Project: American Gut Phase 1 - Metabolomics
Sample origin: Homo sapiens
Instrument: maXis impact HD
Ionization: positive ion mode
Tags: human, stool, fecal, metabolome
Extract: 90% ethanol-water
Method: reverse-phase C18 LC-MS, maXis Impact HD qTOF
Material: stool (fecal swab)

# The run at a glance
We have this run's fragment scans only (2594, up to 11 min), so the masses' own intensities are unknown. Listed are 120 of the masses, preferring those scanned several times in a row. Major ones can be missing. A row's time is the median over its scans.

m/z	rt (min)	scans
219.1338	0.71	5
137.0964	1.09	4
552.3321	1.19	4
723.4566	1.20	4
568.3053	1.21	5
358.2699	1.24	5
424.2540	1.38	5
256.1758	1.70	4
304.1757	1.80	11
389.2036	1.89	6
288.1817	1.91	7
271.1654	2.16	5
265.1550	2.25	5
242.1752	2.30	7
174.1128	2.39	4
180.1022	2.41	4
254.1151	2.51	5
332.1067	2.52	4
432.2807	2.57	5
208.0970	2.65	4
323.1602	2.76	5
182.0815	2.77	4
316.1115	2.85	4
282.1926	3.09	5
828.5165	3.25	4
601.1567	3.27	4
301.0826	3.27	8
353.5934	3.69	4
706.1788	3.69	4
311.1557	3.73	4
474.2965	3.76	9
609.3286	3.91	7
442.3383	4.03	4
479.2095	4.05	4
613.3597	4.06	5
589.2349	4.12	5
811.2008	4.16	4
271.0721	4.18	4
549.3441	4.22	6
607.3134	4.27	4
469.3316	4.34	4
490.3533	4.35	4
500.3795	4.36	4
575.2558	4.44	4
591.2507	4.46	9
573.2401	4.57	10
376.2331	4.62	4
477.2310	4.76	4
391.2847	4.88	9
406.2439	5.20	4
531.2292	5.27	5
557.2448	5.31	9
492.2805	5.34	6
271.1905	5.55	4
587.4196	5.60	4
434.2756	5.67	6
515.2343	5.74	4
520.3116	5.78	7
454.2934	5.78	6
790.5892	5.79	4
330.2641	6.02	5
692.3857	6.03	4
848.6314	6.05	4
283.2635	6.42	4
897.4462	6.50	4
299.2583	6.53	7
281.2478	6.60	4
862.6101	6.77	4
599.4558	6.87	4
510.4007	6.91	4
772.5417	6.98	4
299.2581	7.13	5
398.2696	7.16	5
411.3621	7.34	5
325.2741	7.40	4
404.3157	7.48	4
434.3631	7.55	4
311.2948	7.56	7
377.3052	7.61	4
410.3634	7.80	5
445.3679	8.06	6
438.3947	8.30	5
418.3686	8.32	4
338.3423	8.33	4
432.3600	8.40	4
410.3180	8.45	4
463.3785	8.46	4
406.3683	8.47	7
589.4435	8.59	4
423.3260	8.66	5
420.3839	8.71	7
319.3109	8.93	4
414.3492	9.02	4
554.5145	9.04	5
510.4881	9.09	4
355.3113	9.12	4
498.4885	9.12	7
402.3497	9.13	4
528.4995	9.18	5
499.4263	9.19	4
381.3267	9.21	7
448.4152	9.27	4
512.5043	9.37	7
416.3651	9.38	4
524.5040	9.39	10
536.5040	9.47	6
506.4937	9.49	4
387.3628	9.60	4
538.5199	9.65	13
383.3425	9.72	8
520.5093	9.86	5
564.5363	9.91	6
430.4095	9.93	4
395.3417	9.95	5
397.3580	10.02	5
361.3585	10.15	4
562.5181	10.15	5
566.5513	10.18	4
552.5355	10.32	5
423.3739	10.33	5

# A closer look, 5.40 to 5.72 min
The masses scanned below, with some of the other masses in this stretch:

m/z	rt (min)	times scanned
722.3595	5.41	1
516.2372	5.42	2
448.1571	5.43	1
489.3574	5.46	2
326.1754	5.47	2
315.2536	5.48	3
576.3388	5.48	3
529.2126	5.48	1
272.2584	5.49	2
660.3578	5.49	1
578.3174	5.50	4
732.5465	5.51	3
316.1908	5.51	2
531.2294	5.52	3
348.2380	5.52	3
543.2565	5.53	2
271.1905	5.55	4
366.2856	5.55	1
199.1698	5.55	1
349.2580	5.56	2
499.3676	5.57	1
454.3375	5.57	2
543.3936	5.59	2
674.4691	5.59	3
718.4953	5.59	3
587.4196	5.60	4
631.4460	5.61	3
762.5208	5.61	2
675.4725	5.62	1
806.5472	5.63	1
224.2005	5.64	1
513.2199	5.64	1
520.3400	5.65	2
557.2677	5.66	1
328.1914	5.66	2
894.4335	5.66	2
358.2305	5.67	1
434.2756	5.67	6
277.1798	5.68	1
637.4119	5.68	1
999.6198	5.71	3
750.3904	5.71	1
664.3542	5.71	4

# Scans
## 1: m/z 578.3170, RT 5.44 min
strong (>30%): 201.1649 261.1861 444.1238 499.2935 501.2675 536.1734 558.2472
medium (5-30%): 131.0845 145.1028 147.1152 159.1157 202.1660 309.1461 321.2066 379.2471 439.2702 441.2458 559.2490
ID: Tentative composition C27H48NO12+.

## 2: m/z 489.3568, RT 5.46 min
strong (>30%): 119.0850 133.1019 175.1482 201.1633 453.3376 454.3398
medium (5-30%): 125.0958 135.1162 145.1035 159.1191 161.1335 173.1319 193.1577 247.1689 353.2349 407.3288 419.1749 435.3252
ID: Tentative composition C30H49O5+. A better scan would help confirm this. Estimated probability 0.79.
Fragment ions:
  453.3376: C30H45O3+
  435.3252: C30H43O2+
  247.1689: C16H23O2+
  201.1633: C15H21+
  175.1482: C13H19+
  173.1319: C13H17+
  161.1335: C12H17+
  135.1162: C10H15+
  133.1019: C10H13+
  125.0958: C8H13O+
  119.0850: C9H11+
Ranked candidates for C30H48O5 [M+H]+:
  euscaphic acid, CC1CCC2(C(=O)O)CCC3(C)C(=CCC4C5(C)CC(O)C(O)C(C)(C)C5CCC43C)C2C1(C)O (8%)
  Asiatic Acid, CC1CCC2(C(=O)O)CCC3(C)C(=CCC4C5(C)CC(O)C(O)C(C)(CO)C5CCC43C)C2C1C (7%)
  other (85%)

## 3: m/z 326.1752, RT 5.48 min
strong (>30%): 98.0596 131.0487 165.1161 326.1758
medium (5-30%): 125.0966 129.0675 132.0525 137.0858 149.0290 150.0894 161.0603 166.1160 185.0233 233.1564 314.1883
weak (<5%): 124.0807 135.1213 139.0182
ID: C20H24NO3+; most likely C20H23NO3 as [M+H]+. No structure assigned. Estimated probability 0.70.
Fragment ions:
  326.1758: C20H24NO3+ precursor
  161.0603: C10H9O2+
  131.0487: C9H7O+
  125.0966: C8H13O+
  98.0596: C5H8NO+
Ranked candidates for C20H23NO3 [M+H]+:
  O=C(C=CC=CCCC=Cc1ccc2c(c1)OCO2)N1CCCC1 (15%)
  other (85%)

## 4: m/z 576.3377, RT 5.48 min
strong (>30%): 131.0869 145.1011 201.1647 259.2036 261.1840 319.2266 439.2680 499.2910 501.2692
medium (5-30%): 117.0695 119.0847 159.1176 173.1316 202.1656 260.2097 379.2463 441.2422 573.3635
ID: Tentative composition C28H50NO11+. Another ion of the same compound would help confirm this. Estimated probability 0.74.
Fragment ions:
  501.2692: C25H41O10+
  499.2910: C26H43O9+
  439.2680: C24H39O7+
  319.2266: C20H31O3+
  201.1647: C15H21+
  159.1176: C12H15+
  145.1011: C11H13+
  119.0847: C9H11+
  117.0695: C9H9+

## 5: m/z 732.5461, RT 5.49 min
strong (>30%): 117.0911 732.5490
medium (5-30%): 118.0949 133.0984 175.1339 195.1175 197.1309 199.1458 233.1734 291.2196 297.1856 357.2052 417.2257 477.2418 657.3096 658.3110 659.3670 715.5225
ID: Tentative composition C36H78NO13+.

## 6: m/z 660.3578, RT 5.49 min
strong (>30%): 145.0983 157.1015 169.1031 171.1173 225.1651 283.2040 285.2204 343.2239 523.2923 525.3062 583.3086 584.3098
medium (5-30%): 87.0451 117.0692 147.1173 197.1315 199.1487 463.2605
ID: Tentative composition C32H54NO13+. Another ion of the same compound would help confirm this.

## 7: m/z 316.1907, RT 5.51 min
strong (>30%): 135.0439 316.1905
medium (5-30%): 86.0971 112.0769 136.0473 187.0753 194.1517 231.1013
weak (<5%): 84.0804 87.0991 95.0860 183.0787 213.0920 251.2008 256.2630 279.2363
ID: Likely piperettine, O=C(CCCCC=Cc1ccc2c(c1)OCO2)N1CCCCC1 (C19H25NO3, [M+H]+). Estimated probability 0.76. Likely class: Benzodioxoles.
Fragment ions:
  316.1905: C19H26NO3+ precursor
  231.1013: C14H15O3+ (piece *C(=O)CCCCC=Cc1ccc2c(c1)OCO2)
  213.0920: C14H13O2+
  187.0753: C12H11O2+
  135.0439: C8H7O2+
  95.0860: C7H11+
  86.0971: C5H12N+ (piece *N1CCCCC1)
  84.0804: C5H10N+ tetrahydropyridinium (piperidine type)
Ranked candidates for C19H25NO3 [M+H]+:
  piperettine, O=C(CCCCC=Cc1ccc2c(c1)OCO2)N1CCCCC1 (76%)
  other (24%)

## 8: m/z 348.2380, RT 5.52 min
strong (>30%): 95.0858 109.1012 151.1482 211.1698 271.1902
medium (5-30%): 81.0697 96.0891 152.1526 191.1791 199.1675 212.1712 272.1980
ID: C17H34NO6+; most likely C17H30O6 as [M+NH4]+. No structure assigned. Estimated probability 0.97. Likely class: Carboxylic acids and derivatives.
Fragment ions:
  271.1902: C15H27O4+
  211.1698: C13H23O2+
  191.1791: C14H23+
  151.1482: C11H19+
  109.1012: C8H13+
  95.0858: C7H11+
  81.0697: C6H9+
Ranked candidates for C17H30O6 [M+NH4]+:
  (3,7-diacetyloxy-2,8-dimethylnonan-5-yl) acetate, CC(=O)OC(CC(OC(C)=O)C(C)C)CC(OC(C)=O)C(C)C (13%)
  CCCCCCCCC(OC(C)=O)C(COC(C)=O)OC(C)=O (in silico) (11%)
  other (76%)

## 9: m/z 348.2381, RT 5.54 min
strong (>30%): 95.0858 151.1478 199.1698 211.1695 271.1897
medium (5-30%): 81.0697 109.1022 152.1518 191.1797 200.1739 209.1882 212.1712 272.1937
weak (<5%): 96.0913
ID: C17H34NO6+; most likely C17H30O6 as [M+NH4]+. No structure assigned. Estimated probability 0.99.
Fragment ions:
  211.1695: C13H23O2+
  199.1698: C12H23O2+
  191.1797: C14H23+
  151.1478: C11H19+
  109.1022: C8H13+
  95.0858: C7H11+
  81.0697: C6H9+
Ranked candidates for C17H30O6 [M+NH4]+:
  CCCCCCCCC(OC(C)=O)C(COC(C)=O)OC(C)=O (in silico) (15%)
  2,2-bis(acetyloxymethyl)nonyl acetate, CCCCCCCC(COC(C)=O)(COC(C)=O)COC(C)=O (9%)
  (3,7-diacetyloxy-2,8-dimethylnonan-5-yl) acetate, CC(=O)OC(CC(OC(C)=O)C(C)C)CC(OC(C)=O)C(C)C (5%)
  other (71%)

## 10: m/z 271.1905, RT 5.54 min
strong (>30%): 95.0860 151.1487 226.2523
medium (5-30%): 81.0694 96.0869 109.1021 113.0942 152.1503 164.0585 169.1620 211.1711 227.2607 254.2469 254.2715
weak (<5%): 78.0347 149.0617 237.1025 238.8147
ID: C15H27O4+; most likely C15H26O4 as [M+H]+. No structure assigned. A better scan would help confirm this. Estimated probability 0.85.
Fragment ions:
  151.1487: C11H19+
  109.1021: C8H13+
  95.0860: C7H11+
  81.0694: C6H9+

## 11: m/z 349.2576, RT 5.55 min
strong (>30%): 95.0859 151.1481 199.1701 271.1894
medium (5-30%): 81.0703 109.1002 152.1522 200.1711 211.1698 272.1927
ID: Likely 2-[2-[2-(2-hydroxyethoxy)ethoxy]ethoxy]ethyl decanoate, CCCCCCCCCC(=O)OCCOCCOCCOCCO (C18H36O6, [M+H]+). Estimated probability 0.71. Likely class: Fatty Acyls.
Fragment ions:
  199.1701: C12H23O2+ (piece *CCOC(=O)CCCCCCCCC)
  151.1481: C11H19+
  95.0859: C7H11+
  81.0703: C6H9+
Ranked candidates for C18H36O6 [M+H]+:
  2-[2-[2-(2-hydroxyethoxy)ethoxy]ethoxy]ethyl decanoate, CCCCCCCCCC(=O)OCCOCCOCCOCCO (71%)
  other (29%)

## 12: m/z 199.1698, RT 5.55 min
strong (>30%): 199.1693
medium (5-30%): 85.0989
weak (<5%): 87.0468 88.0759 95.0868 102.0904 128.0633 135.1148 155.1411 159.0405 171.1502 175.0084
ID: Composition C12H23O2+; not identified further. A better scan would help confirm this.

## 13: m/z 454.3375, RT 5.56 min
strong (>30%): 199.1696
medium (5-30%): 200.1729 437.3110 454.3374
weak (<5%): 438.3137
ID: Likely CCCCCCCCCC(=O)OCCOCCOCCOCCOCCOCCO (C22H44O8, [M+NH4]+). Estimated probability 0.77. Likely class: Fatty Acyls.
Fragment ions:
  454.3374: C22H48NO8+ precursor
  437.3110: C22H45O8+
  199.1696: C12H23O2+ (piece *CCOC(=O)CCCCCCCCC)
Ranked candidates for C22H44O8 [M+NH4]+:
  CCCCCCCCCC(=O)OCCOCCOCCOCCOCCOCCO (77%)
  other (23%)

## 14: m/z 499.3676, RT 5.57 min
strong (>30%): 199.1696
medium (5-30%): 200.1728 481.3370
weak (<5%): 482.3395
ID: Formula candidates: C26H51N4O3S+ 0.45. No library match.

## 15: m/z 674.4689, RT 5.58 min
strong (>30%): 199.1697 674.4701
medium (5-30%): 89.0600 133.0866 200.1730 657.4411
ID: Likely CCCCCCCCCC(=O)OCCOCCOCCOCCOCCOCCOCCOCCOCCOCCOCCO (C32H64O13, [M+NH4]+). Estimated probability 0.76. Likely class: Fatty Acyls.
Fragment ions:
  674.4701: C32H68NO13+ precursor
  657.4411: C32H65O13+
  199.1697: C12H23O2+ (piece *CCOC(=O)CCCCCCCCC)
  133.0866: C6H13O3+ (piece *CCOCCOCCO)
  89.0600: C4H9O2+ (piece *CCOCCO)
Ranked candidates for C32H64O13 [M+NH4]+:
  CCCCCCCCCC(=O)OCCOCCOCCOCCOCCOCCOCCOCCOCCOCCOCCO (76%)
  other (24%)

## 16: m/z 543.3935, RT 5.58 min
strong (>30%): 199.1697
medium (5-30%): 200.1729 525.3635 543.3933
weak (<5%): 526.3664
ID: Formula candidates: C28H55N4O4S+ 0.15. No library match.

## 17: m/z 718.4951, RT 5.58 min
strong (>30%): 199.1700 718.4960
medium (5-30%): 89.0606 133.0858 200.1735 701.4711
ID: [M+NH4]+ of C34H68O14; best candidate, uncertain: CCCCCCCCCC(=O)OCCOCCOCCOCCOCCOCCOCCOCCOCCOCCOCCOCCO. Estimated probability 0.63. Likely class: Fatty Acyls.
Fragment ions:
  718.4960: C34H72NO14+ precursor
  701.4711: C34H69O14+
  199.1700: C12H23O2+
  133.0858: C6H13O3+
  89.0606: C4H9O2+
Ranked candidates for C34H68O14 [M+NH4]+:
  CCCCCCCCCC(=O)OCCOCCOCCOCCOCCOCCOCCOCCOCCOCCOCCOCCO (63%)
  other (37%)

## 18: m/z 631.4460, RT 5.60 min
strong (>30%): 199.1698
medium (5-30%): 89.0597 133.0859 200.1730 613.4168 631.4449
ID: By mass alone: 133.0859 C6H13O3+, 89.0597 C4H9O2+. Formula candidates: C40H59N2O4+ 0.37. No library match.

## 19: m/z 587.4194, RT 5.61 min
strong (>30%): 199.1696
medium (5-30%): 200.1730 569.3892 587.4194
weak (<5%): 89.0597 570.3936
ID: Formula candidates: C38H55N2O3+ 0.09. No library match.

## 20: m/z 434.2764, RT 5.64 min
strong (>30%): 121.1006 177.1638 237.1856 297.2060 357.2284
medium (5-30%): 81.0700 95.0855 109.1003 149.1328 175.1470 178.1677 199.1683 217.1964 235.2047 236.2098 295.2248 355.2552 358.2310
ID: C21H40NO8+; most likely C21H36O8 as [M+NH4]+. No structure assigned. Estimated probability 0.97. Likely class: Carboxylic acids and derivatives.
Fragment ions:
  357.2284: C19H33O6+
  297.2060: C17H29O4+
  237.1856: C15H25O2+
  177.1638: C13H21+
  149.1328: C11H17+
  121.1006: C9H13+
  95.0855: C7H11+
  81.0700: C6H9+
Ranked candidates for C21H36O8 [M+NH4]+:
  [7-acetyloxy-4,4-bis(3-acetyloxypropyl)heptyl] acetate, CC(=O)OCCCC(CCCOC(C)=O)(CCCOC(C)=O)CCCOC(C)=O (7%)
  [(2S,3S,4R)-2,3,4-triacetyloxytridecyl] acetate, CCCCCCCCCC(OC(C)=O)C(OC(C)=O)C(COC(C)=O)OC(C)=O (5%)
  other (88%)

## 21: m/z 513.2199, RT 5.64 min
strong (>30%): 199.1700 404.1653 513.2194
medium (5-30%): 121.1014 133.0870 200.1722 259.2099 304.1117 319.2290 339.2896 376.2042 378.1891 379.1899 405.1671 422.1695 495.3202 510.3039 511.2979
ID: By mass alone: 121.1014 C9H13+. Formula: undetermined. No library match.

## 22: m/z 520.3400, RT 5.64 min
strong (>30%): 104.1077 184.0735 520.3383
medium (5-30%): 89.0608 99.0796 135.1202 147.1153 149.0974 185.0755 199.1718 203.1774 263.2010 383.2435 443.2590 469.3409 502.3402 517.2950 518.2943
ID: Fragments are those of a lysophosphatidylcholine. Mass fits LPC 18:2, C26H50NO7P, as [M+H]+. The chain is known only by its carbons and double bonds.
Fragment ions:
  520.3383: C26H51NO7P+ precursor
  263.2010: C17H27O2+
  184.0735: C5H15NO4P+
  104.1077: C5H14NO+

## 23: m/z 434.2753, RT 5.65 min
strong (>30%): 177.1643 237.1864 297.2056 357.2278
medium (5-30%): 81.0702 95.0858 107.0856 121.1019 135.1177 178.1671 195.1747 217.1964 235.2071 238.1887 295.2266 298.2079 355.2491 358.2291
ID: C21H40NO8+; most likely C21H36O8 as [M+NH4]+. No structure assigned. Estimated probability 0.99. Likely class: Carboxylic acids and derivatives.
Fragment ions:
  357.2278: C19H33O6+
  355.2491: C20H35O5+
  297.2056: C17H29O4+
  295.2266: C18H31O3+
  195.1747: C13H23O+
  177.1643: C13H21+
  135.1177: C10H15+
  121.1019: C9H13+
  107.0856: C8H11+
  95.0858: C7H11+
  81.0702: C6H9+
Ranked candidates for C21H36O8 [M+NH4]+:
  [7-acetyloxy-4,4-bis(3-acetyloxypropyl)heptyl] acetate, CC(=O)OCCCC(CCCOC(C)=O)(CCCOC(C)=O)CCCOC(C)=O (8%)
  [(2S,3S,4R)-2,3,4-triacetyloxytridecyl] acetate, CCCCCCCCCC(OC(C)=O)C(OC(C)=O)C(COC(C)=O)OC(C)=O (5%)
  other (87%)

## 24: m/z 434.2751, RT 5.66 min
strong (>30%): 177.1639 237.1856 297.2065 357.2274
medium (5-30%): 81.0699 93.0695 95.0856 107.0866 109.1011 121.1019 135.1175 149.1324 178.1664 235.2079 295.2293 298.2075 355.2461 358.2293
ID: C21H40NO8+; most likely C21H36O8 as [M+NH4]+. No structure assigned. Estimated probability 1.00. Likely class: Carboxylic acids and derivatives.
Fragment ions:
  357.2274: C19H33O6+
  297.2065: C17H29O4+
  237.1856: C15H25O2+
  177.1639: C13H21+
  149.1324: C11H17+
  135.1175: C10H15+
  121.1019: C9H13+
  109.1011: C8H13+
  107.0866: C8H11+
  95.0856: C7H11+
  93.0695: C7H9+
  81.0699: C6H9+
Ranked candidates for C21H36O8 [M+NH4]+:
  [7-acetyloxy-4,4-bis(3-acetyloxypropyl)heptyl] acetate, CC(=O)OCCCC(CCCOC(C)=O)(CCCOC(C)=O)CCCOC(C)=O (8%)
  [(2S,3S,4R)-2,3,4-triacetyloxytridecyl] acetate, CCCCCCCCCC(OC(C)=O)C(OC(C)=O)C(COC(C)=O)OC(C)=O (5%)
  other (87%)

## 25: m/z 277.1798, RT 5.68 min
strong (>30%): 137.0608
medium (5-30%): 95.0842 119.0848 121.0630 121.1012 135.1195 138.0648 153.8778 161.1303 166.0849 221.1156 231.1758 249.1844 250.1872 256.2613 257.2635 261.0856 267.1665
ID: Composition C17H25O3+; not identified further. Estimated probability 1.00.
Fragment ions:
  249.1844: C16H25O2+
  137.0608: C8H9O2+
  121.1012: C9H13+
  119.0848: C9H11+
Ranked candidates for C17H24O3 [M+H]+:
  shogaol, CCCCCC=CC(=O)CCc1ccc(O)c(OC)c1 (10%)
  COc1cc(O)ccc1C1CCC2(C)C(O)CCC2C1 (6%)
  other (84%)

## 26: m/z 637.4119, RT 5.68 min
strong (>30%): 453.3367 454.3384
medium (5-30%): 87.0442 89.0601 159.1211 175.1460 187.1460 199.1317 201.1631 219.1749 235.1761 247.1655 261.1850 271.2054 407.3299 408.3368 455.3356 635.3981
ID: By mass alone: 89.0601 C4H9O2+, 87.0442 C4H7O2+. Possible markers: 89.0601 (polyethylene glycol unit). Formula: undetermined. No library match.

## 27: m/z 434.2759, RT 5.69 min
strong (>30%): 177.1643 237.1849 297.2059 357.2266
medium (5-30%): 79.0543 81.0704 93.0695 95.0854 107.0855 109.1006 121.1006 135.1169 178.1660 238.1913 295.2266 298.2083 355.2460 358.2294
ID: C21H40NO8+; most likely C21H36O8 as [M+NH4]+. No structure assigned. Estimated probability 1.00. Likely class: Carboxylic acids and derivatives.
Fragment ions:
  357.2266: C19H33O6+
  297.2059: C17H29O4+
  295.2266: C18H31O3+
  237.1849: C15H25O2+
  177.1643: C13H21+
  135.1169: C10H15+
  121.1006: C9H13+
  109.1006: C8H13+
  107.0855: C8H11+
  95.0854: C7H11+
  93.0695: C7H9+
  81.0704: C6H9+
  79.0543: C6H7+
Ranked candidates for C21H36O8 [M+NH4]+:
  [7-acetyloxy-4,4-bis(3-acetyloxypropyl)heptyl] acetate, CC(=O)OCCCC(CCCOC(C)=O)(CCCOC(C)=O)CCCOC(C)=O (8%)
  [(2S,3S,4R)-2,3,4-triacetyloxytridecyl] acetate, CCCCCCCCCC(OC(C)=O)C(OC(C)=O)C(COC(C)=O)OC(C)=O (5%)
  other (87%)

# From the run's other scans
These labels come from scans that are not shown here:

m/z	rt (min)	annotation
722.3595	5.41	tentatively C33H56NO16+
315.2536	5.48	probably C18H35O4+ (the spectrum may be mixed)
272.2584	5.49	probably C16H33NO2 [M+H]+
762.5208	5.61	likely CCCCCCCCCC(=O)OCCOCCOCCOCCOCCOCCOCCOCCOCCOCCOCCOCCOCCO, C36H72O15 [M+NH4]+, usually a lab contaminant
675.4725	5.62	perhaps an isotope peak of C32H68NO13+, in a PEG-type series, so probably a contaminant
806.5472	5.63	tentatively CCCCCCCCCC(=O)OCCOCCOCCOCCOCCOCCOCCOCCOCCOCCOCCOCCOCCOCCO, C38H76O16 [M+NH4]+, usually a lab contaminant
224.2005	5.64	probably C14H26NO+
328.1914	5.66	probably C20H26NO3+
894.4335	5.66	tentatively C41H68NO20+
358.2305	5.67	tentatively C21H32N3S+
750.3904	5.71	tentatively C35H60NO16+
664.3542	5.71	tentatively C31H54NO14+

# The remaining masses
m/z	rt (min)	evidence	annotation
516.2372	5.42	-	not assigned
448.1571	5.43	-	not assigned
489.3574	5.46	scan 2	tentatively C30H49O5+
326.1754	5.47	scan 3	probably C20H23NO3 [M+H]+
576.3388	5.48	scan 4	tentatively C28H50NO11+
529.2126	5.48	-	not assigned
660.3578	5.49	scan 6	tentatively C32H54NO13+
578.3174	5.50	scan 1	tentatively C27H48NO12+
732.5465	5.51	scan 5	tentatively C36H78NO13+
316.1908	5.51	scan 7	likely piperettine, C19H25NO3 [M+H]+
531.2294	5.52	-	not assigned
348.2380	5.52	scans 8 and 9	probably C17H30O6 [M+NH4]+
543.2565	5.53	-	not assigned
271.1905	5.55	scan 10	probably C15H26O4 [M+H]+
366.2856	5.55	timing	probably [M+NH4]+ of the molecule that gives 349.2580 (C18H36O6), usually a lab contaminant
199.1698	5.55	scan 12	probably C12H23O2+
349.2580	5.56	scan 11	likely 2-[2-[2-(2-hydroxyethoxy)ethoxy]ethoxy]ethyl decanoate, C18H36O6 [M+H]+, usually a lab contaminant
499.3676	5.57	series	likely an ethoxylated polymer, in a series 44.026 Da apart in neutral mass
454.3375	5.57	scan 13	likely CCCCCCCCCC(=O)OCCOCCOCCOCCOCCOCCO, C22H44O8 [M+NH4]+, usually a lab contaminant
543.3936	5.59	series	likely an ethoxylated polymer, in a series 44.026 Da apart in neutral mass
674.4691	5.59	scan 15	likely CCCCCCCCCC(=O)OCCOCCOCCOCCOCCOCCOCCOCCOCCOCCOCCO, C32H64O13 [M+NH4]+, usually a lab contaminant
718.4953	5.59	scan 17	tentatively CCCCCCCCCC(=O)OCCOCCOCCOCCOCCOCCOCCOCCOCCOCCOCCOCCO, C34H68O14 [M+NH4]+, usually a lab contaminant
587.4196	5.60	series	likely an ethoxylated polymer, in a series 44.026 Da apart in neutral mass
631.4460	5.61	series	likely an ethoxylated polymer, in a series 44.026 Da apart in neutral mass
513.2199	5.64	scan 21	not assigned
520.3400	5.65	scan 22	LPC 18:2, C26H50NO7P [M+H]+
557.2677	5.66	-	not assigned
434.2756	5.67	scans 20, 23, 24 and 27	probably C21H36O8 [M+NH4]+
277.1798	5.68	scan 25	C17H25O3+
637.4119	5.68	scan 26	not assigned
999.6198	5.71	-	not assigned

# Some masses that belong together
- At 5.56 min, 2 masses probably come from one molecule, likely 2-[2-[2-(2-hydroxyethoxy)ethoxy]ethoxy]ethyl decanoate (C18H36O6), usually a lab contaminant: 349.2580 [M+H]+ and 366.2856 [M+NH4]+.